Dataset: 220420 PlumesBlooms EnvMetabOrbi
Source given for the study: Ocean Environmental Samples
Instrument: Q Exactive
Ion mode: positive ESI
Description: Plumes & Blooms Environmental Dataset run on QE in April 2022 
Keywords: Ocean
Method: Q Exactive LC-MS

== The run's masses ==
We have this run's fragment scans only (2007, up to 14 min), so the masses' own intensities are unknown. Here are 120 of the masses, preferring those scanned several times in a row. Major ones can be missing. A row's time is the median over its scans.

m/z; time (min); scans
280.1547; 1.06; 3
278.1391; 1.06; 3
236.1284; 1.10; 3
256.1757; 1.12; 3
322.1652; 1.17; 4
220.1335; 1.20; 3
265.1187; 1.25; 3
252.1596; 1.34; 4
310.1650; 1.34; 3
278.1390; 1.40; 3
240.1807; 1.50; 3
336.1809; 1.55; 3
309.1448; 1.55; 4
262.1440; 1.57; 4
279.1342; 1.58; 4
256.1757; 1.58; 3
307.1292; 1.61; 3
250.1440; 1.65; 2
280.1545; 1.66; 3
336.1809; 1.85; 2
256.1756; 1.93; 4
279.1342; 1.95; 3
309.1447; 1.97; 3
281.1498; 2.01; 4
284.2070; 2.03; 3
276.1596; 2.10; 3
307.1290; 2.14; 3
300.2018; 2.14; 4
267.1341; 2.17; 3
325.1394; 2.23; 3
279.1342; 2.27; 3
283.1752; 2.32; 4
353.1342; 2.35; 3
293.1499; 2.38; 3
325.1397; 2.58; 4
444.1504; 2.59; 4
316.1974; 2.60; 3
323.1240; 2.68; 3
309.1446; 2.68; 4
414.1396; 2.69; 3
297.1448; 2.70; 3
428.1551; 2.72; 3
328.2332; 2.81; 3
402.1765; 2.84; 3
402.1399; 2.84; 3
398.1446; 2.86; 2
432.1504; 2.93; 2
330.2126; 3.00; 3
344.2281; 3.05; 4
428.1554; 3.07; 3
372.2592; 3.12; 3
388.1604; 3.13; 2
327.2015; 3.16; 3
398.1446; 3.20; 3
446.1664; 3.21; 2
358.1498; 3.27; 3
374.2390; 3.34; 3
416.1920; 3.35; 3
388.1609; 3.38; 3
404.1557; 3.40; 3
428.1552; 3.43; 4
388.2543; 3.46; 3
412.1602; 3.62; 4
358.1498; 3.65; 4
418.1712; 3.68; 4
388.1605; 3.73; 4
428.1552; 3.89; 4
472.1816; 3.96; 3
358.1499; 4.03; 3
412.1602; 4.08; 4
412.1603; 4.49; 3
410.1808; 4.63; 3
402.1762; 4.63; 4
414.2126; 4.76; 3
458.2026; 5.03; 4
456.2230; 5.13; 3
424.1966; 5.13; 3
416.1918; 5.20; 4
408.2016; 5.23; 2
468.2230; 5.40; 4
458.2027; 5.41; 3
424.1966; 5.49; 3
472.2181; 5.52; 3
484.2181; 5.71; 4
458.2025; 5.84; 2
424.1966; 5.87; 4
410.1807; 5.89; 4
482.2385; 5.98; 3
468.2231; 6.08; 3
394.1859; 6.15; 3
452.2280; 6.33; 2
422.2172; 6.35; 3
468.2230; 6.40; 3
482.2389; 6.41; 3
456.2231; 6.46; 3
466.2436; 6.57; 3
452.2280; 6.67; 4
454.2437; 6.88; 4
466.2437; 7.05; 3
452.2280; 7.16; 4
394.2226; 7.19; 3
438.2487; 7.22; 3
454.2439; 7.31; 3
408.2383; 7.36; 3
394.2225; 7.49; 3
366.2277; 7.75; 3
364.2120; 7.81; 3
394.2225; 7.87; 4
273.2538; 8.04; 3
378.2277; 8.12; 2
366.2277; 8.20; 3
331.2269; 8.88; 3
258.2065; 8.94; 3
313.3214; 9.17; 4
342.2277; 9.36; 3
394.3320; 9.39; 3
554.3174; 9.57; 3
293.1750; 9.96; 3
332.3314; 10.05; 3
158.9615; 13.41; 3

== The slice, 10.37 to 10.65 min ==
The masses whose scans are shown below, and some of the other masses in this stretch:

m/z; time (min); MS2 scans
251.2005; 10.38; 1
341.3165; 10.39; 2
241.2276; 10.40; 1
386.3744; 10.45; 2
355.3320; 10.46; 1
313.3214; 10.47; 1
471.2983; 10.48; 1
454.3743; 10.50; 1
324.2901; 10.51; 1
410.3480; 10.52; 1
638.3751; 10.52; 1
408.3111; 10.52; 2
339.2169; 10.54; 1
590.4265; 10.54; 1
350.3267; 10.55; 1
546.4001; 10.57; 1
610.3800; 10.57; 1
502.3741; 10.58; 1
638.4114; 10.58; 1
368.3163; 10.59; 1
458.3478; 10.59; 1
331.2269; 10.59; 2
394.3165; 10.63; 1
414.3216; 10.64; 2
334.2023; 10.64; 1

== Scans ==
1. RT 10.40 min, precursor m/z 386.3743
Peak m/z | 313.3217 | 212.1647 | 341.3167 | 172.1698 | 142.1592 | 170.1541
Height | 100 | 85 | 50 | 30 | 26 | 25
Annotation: Best ion formula, uncertain: C22H48N3O2+. (p = 0.85).
Peaks: 142.1592 C9H20N+; 170.1541 C10H20NO+; 172.1698 C10H22NO+; 212.1647 C12H22NO2+; 313.3217 C19H41N2O+ (loss of C3H7NO); 341.3167 C20H41N2O2+ (loss of C2H7N)

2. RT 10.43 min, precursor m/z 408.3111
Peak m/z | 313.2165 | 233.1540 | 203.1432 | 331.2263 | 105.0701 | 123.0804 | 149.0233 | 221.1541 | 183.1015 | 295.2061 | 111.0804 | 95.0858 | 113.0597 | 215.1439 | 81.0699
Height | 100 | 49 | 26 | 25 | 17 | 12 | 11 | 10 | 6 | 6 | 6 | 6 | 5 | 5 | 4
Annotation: Ion formula C24H42NO4+; adduct and structure open. (p = 0.99).
Peaks: 81.0699 C6H9+; 95.0858 C7H11+; 105.0701 C8H9+; 111.0804 C7H11O+; 113.0597 C6H9O2+; 123.0804 C8H11O+; 149.0233 C8H5O3+; 183.1015 C10H15O3+; 203.1432 C14H19O+; 215.1439 C15H19O+; 221.1541 C14H21O2+; 233.1540 C15H21O2+; 295.2061 C21H27O+; 313.2165 C21H29O2+; 331.2263 C21H31O3+

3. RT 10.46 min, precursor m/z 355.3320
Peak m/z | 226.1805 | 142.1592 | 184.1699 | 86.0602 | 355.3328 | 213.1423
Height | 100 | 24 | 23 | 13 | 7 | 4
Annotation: Ion C21H43N2O2+, likely [M+H]+ of C21H42N2O2; structure open. (p = 0.89). Likely class: Carboxylic acids and derivatives.
Peaks: 86.0602 C4H8NO+; 142.1592 C9H20N+; 184.1699 C11H22NO+; 226.1805 C13H24NO2+; 355.3328 precursor

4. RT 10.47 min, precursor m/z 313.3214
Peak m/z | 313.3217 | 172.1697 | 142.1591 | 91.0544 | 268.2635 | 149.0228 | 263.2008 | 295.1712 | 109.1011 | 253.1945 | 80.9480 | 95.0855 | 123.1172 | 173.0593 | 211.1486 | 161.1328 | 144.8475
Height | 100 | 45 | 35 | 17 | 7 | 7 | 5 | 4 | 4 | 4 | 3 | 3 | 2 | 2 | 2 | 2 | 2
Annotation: Ion C19H41N2O+, likely [M+H]+ of C19H40N2O; structure open. (p = 0.80).
Peaks: 91.0544 C7H7+; 95.0855 C7H11+; 109.1011 C8H13+; 123.1172 C9H15+; 142.1591 C9H20N+; 161.1328 C12H17+; 172.1697 C10H22NO+; 268.2635 C17H34NO+ (loss of C2H7N); 313.3217 precursor
Structure candidates for C19H40N2O [M+H]+, most likely first: CCCCCCCCNCCC(=O)NCCCCCCCC (in silico): 15%; other: 85%

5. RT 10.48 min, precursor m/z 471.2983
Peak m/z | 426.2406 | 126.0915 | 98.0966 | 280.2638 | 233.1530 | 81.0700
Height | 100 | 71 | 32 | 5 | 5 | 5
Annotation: Losses from the precursor: C2H7N to 426.2406. Fragments with one fitting formula: 126.0915 C7H12NO+, 98.0966 C6H12N+. No formula scored well. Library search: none.

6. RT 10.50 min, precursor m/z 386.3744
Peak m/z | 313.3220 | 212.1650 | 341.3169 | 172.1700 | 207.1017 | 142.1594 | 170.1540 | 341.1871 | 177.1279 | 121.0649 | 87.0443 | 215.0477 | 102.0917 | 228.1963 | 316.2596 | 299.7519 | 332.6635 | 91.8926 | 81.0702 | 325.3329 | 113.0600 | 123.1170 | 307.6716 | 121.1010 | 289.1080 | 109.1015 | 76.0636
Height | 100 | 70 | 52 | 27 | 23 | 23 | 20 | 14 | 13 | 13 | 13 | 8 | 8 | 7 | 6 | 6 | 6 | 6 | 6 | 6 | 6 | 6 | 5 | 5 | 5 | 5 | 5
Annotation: Best ion formula, uncertain: C22H48N3O2+. (p = 0.85).
Peaks: 81.0702 C6H9+; 87.0443 C4H7O2+; 102.0917 C5H12NO+; 109.1015 C8H13+; 113.0600 C6H9O2+; 121.0649 C8H9O+; 121.1010 C9H13+; 123.1170 C9H15+; 142.1594 C9H20N+; 170.1540 C10H20NO+; 172.1700 C10H22NO+; 177.1279 C12H17O+; 212.1650 C12H22NO2+; 228.1963 C13H26NO2+; 313.3220 C19H41N2O+ (loss of C3H7NO); 341.3169 C20H41N2O2+ (loss of C2H7N)

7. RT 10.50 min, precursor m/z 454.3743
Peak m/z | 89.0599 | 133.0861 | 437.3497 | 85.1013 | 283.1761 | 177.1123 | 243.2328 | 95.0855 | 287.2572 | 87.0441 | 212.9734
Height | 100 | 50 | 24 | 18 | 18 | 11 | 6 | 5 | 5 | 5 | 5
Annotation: Tentatively CCCCCCCCCCCOCCOCCOCCOCCOCCOCCO or a related isomer (C23H48O7, [M+NH4]+). (p = 0.66). Likely class: Organooxygen compounds.
Peaks: 85.1013 C6H13+; 87.0441 C4H7O2+; 89.0599 C4H9O2+; 95.0855 C7H11+; 133.0861 C6H13O3+; 177.1123 C8H17O4+; 243.2328 C15H31O2+; 283.1761 C12H27O7+

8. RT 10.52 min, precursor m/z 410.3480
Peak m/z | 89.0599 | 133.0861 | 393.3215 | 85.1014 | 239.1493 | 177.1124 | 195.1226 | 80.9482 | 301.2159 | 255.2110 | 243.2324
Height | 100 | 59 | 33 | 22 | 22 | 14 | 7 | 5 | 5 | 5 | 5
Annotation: Tentatively 2-[2-[2-[2-(2-undecoxyethoxy)ethoxy]ethoxy]ethoxy]ethanol, CCCCCCCCCCCOCCOCCOCCOCCOCCO or a related isomer (C21H44O6, [M+NH4]+). (p = 0.66). Likely class: Organooxygen compounds.
Peaks: 85.1014 C6H13+; 195.1226 C8H19O5+; 239.1493 C10H23O6+; 393.3215 C21H45O6+ (loss of NH3)

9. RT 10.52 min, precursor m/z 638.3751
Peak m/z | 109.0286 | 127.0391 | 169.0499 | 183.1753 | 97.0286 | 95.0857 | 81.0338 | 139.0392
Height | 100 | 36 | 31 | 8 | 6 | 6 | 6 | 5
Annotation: Likely CCCCCCCCCCCCCC(=O)OC1C(OC(C)=O)C(COC(C)=O)OC(OCC(O)C(O)CO)C1OC(C)=O or a close isomer (C30H52O13, [M+NH4]+). (p = 0.71). Likely class: Saccharolipids.
Peaks: 81.0338 C5H5O+; 95.0857 C7H11+; 97.0286 C5H5O2+; 109.0286 C6H5O2+; 127.0391 C6H7O3+; 139.0392 C7H7O3+; 169.0499 C8H9O4+; 183.1753 C12H23O+

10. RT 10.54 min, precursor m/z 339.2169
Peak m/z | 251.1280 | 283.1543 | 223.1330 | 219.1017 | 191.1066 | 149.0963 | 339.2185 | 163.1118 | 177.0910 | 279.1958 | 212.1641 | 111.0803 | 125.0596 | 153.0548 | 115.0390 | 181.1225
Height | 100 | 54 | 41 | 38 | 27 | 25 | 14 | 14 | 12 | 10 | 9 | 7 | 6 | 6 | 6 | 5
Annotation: Ion C19H31O5+, likely [M+H]+ of C19H30O5; structure open. (p = 0.85).
Peaks: 111.0803 C7H11O+; 115.0390 C5H7O3+; 125.0596 C7H9O2+; 149.0963 C10H13O+; 153.0548 C8H9O3+; 163.1118 C11H15O+; 177.0910 C11H13O2+; 181.1225 C11H17O2+; 191.1066 C12H15O2+; 223.1330 C13H19O3+; 251.1280 C14H19O4+ (loss of C5H12O); 279.1958 C17H27O3+ (loss of C2H4O2); 283.1543 C15H23O5+ (loss of C4H8); 339.2185 precursor

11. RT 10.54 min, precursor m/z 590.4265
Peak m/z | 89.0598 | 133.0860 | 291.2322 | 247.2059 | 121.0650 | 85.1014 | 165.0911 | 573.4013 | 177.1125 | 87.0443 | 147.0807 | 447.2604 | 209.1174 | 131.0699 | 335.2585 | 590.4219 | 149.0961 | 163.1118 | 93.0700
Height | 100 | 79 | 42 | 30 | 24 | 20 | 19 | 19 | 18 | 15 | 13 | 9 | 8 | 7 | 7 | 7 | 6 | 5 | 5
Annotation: Tentatively CCCCCCCCCc1ccc(OCCOCCOCCOCCOCCOCCOCCOCCO)cc1 or a related isomer (C31H56O9, [M+NH4]+). (p = 0.52). Likely class: Phenol ethers.
Peaks: 85.1014 C6H13+; 87.0443 C4H7O2+; 93.0700 C7H9+; 121.0650 C8H9O+; 131.0699 C6H11O3+; 147.0807 C10H11O+; 149.0961 C10H13O+; 163.1118 C11H15O+; 165.0911 C10H13O2+; 209.1174 C12H17O3+; 247.2059 C17H27O+; 291.2322 C19H31O2+; 447.2604 C22H39O9+; 573.4013 C31H57O9+ (loss of NH3); 590.4219 precursor
Structure candidates for C31H56O9 [M+NH4]+, most likely first: CCCCCCCCCc1ccc(OCCOCCOCCOCCOCCOCCOCCOCCO)cc1: 30%; CCCCCCC(C)(C)c1ccc(OCCOCCOCCOCCOCCOCCOCCOCCO)cc1: 20%; other: 50%

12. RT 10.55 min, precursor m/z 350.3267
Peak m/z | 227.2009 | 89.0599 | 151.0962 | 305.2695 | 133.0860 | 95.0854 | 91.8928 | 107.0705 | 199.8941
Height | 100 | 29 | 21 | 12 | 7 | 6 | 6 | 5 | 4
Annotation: Ion formula C19H44NO4+; adduct and structure open. Much of the strong signal is not assigned to this ion.

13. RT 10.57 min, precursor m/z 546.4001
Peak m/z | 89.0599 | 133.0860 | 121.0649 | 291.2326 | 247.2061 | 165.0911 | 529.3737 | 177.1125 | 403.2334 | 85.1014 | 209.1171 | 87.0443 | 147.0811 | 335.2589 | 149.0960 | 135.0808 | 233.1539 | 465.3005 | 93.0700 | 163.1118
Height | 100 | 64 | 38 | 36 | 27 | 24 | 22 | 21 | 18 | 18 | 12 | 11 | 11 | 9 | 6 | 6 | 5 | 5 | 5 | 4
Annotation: Tentatively CCCCCCCCCc1ccc(OCCOCCOCCOCCOCCOCCOCCO)cc1 or a related isomer (C29H52O8, [M+NH4]+). (p = 0.52). Likely class: Benzene and substituted derivatives.
Peaks: 85.1014 C6H13+; 87.0443 C4H7O2+; 93.0700 C7H9+; 121.0649 C8H9O+; 135.0808 C9H11O+; 147.0811 C10H11O+; 149.0960 C10H13O+; 163.1118 C11H15O+; 165.0911 C10H13O2+; 209.1171 C12H17O3+; 233.1539 C15H21O2+; 247.2061 C17H27O+; 291.2326 C19H31O2+; 403.2334 C20H35O8+; 529.3737 C29H53O8+ (loss of NH3)
Structure candidates for C29H52O8 [M+NH4]+, most likely first: CCCCCCCCCc1ccc(OCCOCCOCCOCCOCCOCCOCCO)cc1: 22%; CCCCCCC(C)(C)c1ccc(OCCOCCOCCOCCOCCOCCOCCO)cc1: 18%; other: 60%

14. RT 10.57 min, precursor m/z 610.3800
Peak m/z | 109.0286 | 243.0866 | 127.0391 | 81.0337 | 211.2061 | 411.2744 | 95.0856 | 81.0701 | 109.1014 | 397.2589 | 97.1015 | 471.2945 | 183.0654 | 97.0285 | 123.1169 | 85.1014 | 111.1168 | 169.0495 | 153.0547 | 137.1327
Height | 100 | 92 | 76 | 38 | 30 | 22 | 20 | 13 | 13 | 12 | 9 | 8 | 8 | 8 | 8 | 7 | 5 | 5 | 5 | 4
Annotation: Ion C29H56NO12+, likely [M+NH4]+ of C29H52O12; structure open. (p = 0.95). Likely class: Saccharolipids.
Peaks: 81.0337 C5H5O+; 81.0701 C6H9+; 85.1014 C6H13+; 95.0856 C7H11+; 97.0285 C5H5O2+; 97.1015 C7H13+; 109.0286 C6H5O2+; 109.1014 C8H13+; 111.1168 C8H15+; 123.1169 C9H15+; 127.0391 C6H7O3+; 137.1327 C10H17+; 153.0547 C8H9O3+; 169.0495 C8H9O4+; 183.0654 C9H11O4+; 211.2061 C14H27O+; 243.0866 C11H15O6+

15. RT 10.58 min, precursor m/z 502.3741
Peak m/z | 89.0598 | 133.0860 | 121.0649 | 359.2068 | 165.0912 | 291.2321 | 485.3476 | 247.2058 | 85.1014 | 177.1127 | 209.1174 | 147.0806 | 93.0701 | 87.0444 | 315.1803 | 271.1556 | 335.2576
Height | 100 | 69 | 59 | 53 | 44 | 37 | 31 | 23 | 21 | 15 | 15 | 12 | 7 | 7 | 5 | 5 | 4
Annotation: Ion C27H52NO7+, likely [M+NH4]+ of C27H48O7; structure open. (p = 1.00). Likely class: Benzene and substituted derivatives.
Peaks: 85.1014 C6H13+; 87.0444 C4H7O2+; 93.0701 C7H9+; 121.0649 C8H9O+; 147.0806 C10H11O+; 165.0912 C10H13O2+; 209.1174 C12H17O3+; 247.2058 C17H27O+; 315.1803 C16H27O6+; 359.2068 C18H31O7+; 485.3476 C27H49O7+ (loss of NH3)
Structure candidates for C27H48O7 [M+NH4]+, most likely first: CCCCCCC(C)(C)c1ccc(OCCOCCOCCOCCOCCOCCO)cc1: 21%; CCCCCCCCCc1ccc(OCCOCCOCCOCCOCCOCCO)cc1: 14%; other: 65%

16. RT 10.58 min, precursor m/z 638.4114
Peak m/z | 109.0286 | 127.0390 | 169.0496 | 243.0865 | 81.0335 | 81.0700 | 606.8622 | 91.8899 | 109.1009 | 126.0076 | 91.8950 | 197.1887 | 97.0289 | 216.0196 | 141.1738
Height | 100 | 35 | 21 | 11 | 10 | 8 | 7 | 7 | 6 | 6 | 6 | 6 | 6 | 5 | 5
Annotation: Fragments with one fitting formula: 169.0496 C8H9O4+, 127.0390 C6H7O3+, 109.1009 C8H13+, 109.0286 C6H5O2+, 97.0289 C5H5O2+, 81.0700 C6H9+, 81.0335 C5H5O+. No formula scored well. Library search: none.

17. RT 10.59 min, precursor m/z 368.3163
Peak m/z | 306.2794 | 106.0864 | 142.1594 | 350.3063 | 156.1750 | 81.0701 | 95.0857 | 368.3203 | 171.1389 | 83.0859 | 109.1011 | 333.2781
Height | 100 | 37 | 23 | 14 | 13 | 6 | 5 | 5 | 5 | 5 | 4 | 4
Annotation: Likely the lipid FA 18:2 amide of 2-(2-aminoethoxy)ethanol (C22H41NO3, [M+H]+). (p = 0.78).
Peaks: 81.0701 C6H9+; 83.0859 C6H11+; 95.0857 C7H11+; 106.0864 C4H12NO2+; 109.1011 C8H13+; 142.1594 C9H20N+; 156.1750 C10H22N+; 171.1389 C10H19O2+; 306.2794 C20H36NO+ (loss of C2H6O2); 350.3063 C22H40NO2+ (loss of H2O); 368.3203 precursor

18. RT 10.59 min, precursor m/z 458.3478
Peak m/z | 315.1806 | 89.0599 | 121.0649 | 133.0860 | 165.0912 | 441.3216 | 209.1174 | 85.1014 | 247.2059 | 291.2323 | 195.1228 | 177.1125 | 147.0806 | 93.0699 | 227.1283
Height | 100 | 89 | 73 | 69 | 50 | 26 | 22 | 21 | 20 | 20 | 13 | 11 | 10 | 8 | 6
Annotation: Ion C25H48NO6+, likely [M+NH4]+ of C25H44O6; structure open. (p = 1.00). Likely class: Benzene and substituted derivatives.
Peaks: 85.1014 C6H13+; 93.0699 C7H9+; 121.0649 C8H9O+; 147.0806 C10H11O+; 165.0912 C10H13O2+; 195.1228 C8H19O5+; 209.1174 C12H17O3+; 227.1283 C12H19O4+; 247.2059 C17H27O+; 315.1806 C16H27O6+; 441.3216 C25H45O6+ (loss of NH3)
Structure candidates for C25H44O6 [M+NH4]+, most likely first: CCCCCCC(C)(C)c1ccc(OCCOCCOCCOCCOCCO)cc1: 28%; CCCCCCCCCc1ccc(OCCOCCOCCOCCOCCO)cc1: 14%; other: 58%

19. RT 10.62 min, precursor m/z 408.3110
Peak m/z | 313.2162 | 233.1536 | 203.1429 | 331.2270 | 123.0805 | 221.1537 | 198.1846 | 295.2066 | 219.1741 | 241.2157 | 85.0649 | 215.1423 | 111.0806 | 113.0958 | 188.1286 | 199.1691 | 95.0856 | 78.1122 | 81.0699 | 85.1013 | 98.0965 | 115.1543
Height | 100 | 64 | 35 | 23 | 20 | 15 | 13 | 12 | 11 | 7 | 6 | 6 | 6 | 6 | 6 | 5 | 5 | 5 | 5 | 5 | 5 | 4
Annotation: Ion C24H42NO4+, likely [M+NH4]+ of C24H38O4; structure open. (p = 0.83).
Peaks: 81.0699 C6H9+; 85.0649 C5H9O+; 85.1013 C6H13+; 95.0856 C7H11+; 111.0806 C7H11O+; 113.0958 C7H13O+; 123.0805 C8H11O+; 188.1286 C9H18NO3+; 198.1846 C12H24NO+; 199.1691 C12H23O2+; 203.1429 C14H19O+; 219.1741 C15H23O+; 221.1537 C14H21O2+; 233.1536 C15H21O2+; 241.2157 C15H29O2+; 295.2066 C21H27O+; 313.2162 C21H29O2+; 331.2270 C21H31O3+

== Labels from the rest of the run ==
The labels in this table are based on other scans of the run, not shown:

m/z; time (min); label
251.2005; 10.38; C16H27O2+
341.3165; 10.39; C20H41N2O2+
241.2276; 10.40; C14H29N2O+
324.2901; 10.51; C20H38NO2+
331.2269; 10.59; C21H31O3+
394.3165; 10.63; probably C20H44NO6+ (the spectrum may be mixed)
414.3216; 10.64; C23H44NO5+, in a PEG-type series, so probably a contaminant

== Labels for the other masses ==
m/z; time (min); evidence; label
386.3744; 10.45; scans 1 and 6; tentatively C22H48N3O2+
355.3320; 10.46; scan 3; probably C21H42N2O2 [M+H]+
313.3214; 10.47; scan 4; probably C19H40N2O [M+H]+
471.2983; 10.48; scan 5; unknown
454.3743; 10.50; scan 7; tentatively CCCCCCCCCCCOCCOCCOCCOCCOCCOCCO or an isomer, C23H48O7 [M+NH4]+, usually a lab contaminant
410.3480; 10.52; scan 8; tentatively 2-[2-[2-[2-(2-undecoxyethoxy)ethoxy]ethoxy]ethoxy]ethanol or an isomer, C21H44O6 [M+NH4]+, usually a lab contaminant
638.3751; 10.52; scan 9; likely CCCCCCCCCCCCCC(=O)OC1C(OC(C)=O)C(COC(C)=O)OC(OCC(O)C(O)CO)C1OC(C)=O or an isomer, C30H52O13 [M+NH4]+
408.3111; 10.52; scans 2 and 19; probably C24H38O4 [M+NH4]+
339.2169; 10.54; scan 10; probably C19H30O5 [M+H]+
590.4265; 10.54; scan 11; tentatively CCCCCCCCCc1ccc(OCCOCCOCCOCCOCCOCCOCCOCCO)cc1 or an isomer, C31H56O9 [M+NH4]+, usually a lab contaminant
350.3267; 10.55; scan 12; probably C19H44NO4+ (the spectrum may be mixed)
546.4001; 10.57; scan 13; tentatively CCCCCCCCCc1ccc(OCCOCCOCCOCCOCCOCCOCCO)cc1 or an isomer, C29H52O8 [M+NH4]+, usually a lab contaminant
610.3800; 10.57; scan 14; probably C29H52O12 [M+NH4]+
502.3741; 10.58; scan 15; probably C27H48O7 [M+NH4]+, in a PEG-type series, so probably a contaminant
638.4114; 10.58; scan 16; unknown
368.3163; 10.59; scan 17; likely FA 18:2 amide of 2-(2-aminoethoxy)ethanol, C22H41NO3 [M+H]+
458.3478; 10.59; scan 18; probably C25H44O6 [M+NH4]+, in a PEG-type series, so probably a contaminant
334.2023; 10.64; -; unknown